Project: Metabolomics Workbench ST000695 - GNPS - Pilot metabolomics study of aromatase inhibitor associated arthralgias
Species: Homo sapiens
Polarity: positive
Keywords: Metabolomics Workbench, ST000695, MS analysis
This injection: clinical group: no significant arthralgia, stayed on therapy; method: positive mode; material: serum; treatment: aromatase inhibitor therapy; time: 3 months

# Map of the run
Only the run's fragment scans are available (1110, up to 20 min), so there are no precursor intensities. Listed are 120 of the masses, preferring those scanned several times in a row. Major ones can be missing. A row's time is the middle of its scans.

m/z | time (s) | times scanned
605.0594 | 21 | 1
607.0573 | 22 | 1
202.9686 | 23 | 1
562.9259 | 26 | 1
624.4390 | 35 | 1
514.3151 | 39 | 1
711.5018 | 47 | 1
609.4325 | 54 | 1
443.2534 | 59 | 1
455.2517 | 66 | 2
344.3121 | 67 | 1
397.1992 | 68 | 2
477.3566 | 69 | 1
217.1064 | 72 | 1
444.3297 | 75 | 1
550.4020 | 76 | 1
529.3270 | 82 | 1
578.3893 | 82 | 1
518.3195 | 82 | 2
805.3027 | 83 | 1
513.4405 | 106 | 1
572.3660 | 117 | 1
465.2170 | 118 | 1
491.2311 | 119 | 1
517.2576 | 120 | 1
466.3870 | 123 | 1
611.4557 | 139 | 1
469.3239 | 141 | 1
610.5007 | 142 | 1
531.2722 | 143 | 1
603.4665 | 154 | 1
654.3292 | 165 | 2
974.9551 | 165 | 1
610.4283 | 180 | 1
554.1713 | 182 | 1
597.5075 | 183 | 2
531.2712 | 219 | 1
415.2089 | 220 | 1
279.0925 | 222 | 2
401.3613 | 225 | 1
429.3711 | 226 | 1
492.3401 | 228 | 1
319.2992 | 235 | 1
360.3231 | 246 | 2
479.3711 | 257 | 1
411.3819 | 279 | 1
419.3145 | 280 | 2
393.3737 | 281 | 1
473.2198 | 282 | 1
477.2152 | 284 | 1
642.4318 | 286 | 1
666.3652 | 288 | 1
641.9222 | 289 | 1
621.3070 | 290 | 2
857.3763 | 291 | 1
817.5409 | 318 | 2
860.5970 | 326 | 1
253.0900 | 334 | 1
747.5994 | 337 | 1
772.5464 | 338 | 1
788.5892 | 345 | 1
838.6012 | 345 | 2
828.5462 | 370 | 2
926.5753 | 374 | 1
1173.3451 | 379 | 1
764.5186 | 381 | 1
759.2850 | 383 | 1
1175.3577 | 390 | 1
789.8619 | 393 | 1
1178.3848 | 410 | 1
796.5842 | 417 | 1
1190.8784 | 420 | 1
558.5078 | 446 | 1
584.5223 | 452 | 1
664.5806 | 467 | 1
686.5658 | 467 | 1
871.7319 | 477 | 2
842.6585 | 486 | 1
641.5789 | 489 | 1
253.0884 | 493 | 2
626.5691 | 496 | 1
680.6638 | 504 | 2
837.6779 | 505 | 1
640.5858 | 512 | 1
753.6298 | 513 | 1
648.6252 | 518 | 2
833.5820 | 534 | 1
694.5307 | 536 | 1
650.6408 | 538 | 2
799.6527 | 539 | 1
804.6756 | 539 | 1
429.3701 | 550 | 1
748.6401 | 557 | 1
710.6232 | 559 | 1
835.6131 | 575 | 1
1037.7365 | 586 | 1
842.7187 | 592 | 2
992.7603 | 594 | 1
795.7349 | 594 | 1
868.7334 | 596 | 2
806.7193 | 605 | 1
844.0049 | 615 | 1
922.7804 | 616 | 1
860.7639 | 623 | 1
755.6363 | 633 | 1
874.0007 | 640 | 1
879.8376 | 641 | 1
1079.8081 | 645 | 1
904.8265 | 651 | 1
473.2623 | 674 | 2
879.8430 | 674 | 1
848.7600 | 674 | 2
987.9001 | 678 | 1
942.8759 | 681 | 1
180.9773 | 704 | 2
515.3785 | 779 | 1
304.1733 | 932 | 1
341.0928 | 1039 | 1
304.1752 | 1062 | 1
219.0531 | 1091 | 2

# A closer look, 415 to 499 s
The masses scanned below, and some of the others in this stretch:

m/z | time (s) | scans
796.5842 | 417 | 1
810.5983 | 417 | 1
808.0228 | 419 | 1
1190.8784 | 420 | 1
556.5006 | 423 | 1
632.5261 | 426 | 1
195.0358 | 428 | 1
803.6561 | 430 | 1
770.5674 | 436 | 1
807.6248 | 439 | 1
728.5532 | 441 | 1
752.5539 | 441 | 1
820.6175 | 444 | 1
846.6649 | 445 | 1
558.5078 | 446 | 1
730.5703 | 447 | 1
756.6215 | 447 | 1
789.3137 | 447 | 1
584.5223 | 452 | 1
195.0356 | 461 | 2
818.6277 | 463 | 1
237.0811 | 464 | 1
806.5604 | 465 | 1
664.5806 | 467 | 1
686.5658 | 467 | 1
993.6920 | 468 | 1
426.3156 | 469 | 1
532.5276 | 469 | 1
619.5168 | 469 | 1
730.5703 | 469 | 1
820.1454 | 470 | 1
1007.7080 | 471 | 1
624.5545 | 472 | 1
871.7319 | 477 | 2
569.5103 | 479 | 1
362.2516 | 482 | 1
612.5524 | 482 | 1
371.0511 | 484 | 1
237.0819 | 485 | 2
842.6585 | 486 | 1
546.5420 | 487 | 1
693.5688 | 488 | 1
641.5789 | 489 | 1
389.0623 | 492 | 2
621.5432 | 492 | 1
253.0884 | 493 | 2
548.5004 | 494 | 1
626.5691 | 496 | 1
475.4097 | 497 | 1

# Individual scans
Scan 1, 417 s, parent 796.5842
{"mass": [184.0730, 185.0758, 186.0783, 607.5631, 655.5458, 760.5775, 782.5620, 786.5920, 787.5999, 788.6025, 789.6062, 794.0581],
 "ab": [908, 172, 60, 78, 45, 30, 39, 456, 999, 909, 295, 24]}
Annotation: The ion is C45H83NO8P+.

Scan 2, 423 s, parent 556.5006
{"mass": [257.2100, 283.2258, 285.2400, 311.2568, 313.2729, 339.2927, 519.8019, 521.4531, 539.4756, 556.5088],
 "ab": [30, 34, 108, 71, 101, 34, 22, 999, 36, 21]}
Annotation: Ion formula probably C35H67NNaO2+. Another ion of the same compound would help confirm this.

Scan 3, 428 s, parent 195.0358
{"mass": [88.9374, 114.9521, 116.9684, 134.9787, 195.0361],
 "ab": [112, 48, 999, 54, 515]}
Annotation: Reads as inorganic or metal-containing ion. (p = 0.80)

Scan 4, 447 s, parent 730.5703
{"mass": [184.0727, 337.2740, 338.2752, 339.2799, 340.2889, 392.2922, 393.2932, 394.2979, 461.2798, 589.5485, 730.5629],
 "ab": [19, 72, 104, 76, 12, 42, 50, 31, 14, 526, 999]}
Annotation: Formula candidates: C41H81NO7P+, score 0.85. The first would be C41H80NO7P as [M+H]+.

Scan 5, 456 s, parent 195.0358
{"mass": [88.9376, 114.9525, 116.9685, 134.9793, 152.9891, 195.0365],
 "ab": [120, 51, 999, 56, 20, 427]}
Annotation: Reads as inorganic or metal-containing ion. (p = 0.80)

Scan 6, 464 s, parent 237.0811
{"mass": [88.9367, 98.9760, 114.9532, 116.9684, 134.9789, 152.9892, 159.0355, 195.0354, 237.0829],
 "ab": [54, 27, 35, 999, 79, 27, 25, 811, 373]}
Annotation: Reads as inorganic or metal-containing ion. (p = 0.93)

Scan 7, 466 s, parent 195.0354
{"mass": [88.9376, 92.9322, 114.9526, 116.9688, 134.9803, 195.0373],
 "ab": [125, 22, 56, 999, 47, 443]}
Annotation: Reads as inorganic or metal-containing ion. (p = 0.80)

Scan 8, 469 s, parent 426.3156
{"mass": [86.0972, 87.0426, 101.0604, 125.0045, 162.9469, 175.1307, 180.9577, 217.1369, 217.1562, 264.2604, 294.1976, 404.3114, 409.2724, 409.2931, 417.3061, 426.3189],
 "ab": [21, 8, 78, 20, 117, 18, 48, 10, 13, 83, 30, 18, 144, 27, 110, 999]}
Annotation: Losses from the precursor: NH3 to 409.2931. Low-mass fragments fit 101.0604 C5H9O2+, 86.0972 C5H12N+.

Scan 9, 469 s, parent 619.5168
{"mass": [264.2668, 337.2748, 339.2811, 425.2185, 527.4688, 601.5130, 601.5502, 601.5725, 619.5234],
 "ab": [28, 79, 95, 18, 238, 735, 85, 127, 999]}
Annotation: Formula candidates: C41H67N2O2+, score 0.18. Losses from the precursor: H2O to 601.5130.

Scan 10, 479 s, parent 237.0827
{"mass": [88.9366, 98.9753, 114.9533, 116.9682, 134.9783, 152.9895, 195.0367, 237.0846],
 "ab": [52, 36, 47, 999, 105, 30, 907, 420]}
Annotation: Reads as inorganic or metal-containing ion. (p = 0.93)

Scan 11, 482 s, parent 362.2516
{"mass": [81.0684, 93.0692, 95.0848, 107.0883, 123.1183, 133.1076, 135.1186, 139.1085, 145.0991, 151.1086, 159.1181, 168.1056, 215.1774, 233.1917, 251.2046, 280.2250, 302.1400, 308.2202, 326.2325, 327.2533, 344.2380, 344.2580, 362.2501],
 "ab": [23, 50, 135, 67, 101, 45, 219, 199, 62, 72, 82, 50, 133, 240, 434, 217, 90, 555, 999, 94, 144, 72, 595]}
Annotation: Losses from the precursor: 2 H2O to 326.2325. Low-mass fragments fit 159.1181 C12H15+.

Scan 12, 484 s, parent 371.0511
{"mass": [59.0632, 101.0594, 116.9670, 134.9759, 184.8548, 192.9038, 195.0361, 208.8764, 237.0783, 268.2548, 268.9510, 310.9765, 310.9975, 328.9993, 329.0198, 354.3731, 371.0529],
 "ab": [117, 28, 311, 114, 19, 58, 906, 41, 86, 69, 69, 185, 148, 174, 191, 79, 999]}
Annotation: Reads as metal adduct ion. This scan alone may not settle the call. (p = 0.75)

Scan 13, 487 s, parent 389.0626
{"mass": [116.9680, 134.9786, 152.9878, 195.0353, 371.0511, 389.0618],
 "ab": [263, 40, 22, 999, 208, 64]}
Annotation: The ion at 195.0353 would be the monomer if this is a proton-bound dimer.

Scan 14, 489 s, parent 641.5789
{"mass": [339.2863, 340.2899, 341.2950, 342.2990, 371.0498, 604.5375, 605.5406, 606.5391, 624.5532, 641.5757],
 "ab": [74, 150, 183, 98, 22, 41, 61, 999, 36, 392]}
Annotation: Ion formula probably C38H77N2O5+. Another ion of the same compound would help confirm this.

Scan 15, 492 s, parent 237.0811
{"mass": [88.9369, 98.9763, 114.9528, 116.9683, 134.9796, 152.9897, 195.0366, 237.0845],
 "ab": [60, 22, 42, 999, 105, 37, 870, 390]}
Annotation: Reads as inorganic or metal-containing ion. (p = 0.93)

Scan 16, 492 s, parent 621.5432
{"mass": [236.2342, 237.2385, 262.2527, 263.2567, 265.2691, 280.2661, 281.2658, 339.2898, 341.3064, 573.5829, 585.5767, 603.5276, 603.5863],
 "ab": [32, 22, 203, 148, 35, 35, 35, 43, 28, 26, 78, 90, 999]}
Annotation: Ion formula probably C39H73O5+. Some main peaks are unassigned, so the spectrum may be mixed.

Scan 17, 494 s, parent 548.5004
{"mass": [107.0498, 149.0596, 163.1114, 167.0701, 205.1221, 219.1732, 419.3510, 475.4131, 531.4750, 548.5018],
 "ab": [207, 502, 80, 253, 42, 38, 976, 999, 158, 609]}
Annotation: [M+NH4]+ of C35H62O3; probably Irganox 1076, CCCCCCCCCCCCCCCCCCOC(=O)CCc1cc(C(C)(C)C)c(O)c(C(C)(C)C)c1 or a near isomer. (p = 0.77)

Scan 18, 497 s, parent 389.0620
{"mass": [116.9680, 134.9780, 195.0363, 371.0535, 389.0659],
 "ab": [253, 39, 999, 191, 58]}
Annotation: The ion at 195.0363 would be the monomer if this is a proton-bound dimer. Losses from the precursor: H2O to 371.0535.

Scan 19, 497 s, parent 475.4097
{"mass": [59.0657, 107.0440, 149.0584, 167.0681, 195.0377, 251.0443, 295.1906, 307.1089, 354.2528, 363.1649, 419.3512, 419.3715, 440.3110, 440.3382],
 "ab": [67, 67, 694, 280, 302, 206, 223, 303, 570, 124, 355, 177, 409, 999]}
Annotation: The ion is C31H55O3+. This scan alone may not settle the call.

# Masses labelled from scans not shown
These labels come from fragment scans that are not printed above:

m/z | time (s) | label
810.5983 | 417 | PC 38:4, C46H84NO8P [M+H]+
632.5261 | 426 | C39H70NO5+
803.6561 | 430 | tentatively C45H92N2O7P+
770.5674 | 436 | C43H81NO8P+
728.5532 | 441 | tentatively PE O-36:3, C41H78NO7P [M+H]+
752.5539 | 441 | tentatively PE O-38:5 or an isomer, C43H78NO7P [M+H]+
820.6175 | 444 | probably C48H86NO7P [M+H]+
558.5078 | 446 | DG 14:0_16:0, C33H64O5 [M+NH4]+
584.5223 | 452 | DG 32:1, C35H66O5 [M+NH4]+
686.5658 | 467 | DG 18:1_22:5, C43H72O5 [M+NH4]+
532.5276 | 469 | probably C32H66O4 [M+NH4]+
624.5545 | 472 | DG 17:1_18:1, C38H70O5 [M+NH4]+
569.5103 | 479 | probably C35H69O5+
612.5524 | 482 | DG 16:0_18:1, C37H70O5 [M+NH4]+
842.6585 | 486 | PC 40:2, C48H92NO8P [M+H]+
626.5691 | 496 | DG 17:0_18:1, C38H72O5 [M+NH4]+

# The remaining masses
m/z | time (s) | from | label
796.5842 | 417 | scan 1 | probably C45H83NO8P+
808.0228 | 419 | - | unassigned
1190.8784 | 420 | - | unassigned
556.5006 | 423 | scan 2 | tentatively C35H67NNaO2+
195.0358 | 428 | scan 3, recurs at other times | probably an inorganic or metal-containing ion (perhaps background, or a peak's tail)
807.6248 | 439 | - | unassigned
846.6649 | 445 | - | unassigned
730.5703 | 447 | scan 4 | unassigned
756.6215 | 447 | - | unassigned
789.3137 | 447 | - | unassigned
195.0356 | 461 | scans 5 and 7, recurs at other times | probably an inorganic or metal-containing ion (perhaps background, or a peak's tail)
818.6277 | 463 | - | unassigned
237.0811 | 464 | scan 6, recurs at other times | probably an inorganic or metal-containing ion (perhaps background, or a peak's tail)
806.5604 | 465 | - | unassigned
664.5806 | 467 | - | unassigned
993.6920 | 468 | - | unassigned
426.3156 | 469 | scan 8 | unassigned
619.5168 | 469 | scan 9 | unassigned
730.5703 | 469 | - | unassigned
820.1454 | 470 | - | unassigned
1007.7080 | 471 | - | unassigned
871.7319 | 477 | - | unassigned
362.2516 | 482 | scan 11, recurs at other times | unassigned (perhaps background, or a peak's tail)
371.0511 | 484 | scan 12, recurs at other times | probably a metal adduct ion (perhaps background, or a peak's tail)
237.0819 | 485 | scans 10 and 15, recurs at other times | probably an inorganic or metal-containing ion (perhaps background, or a peak's tail)
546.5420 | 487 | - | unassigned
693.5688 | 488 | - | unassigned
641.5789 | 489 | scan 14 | tentatively C38H77N2O5+
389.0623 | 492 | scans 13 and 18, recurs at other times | unassigned (perhaps background, or a peak's tail)
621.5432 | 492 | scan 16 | tentatively C39H73O5+ (the spectrum may be mixed)
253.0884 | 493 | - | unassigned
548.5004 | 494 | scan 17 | likely Irganox 1076 or an isomer, C35H62O3 [M+NH4]+, usually a lab contaminant
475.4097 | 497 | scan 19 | probably C31H55O3+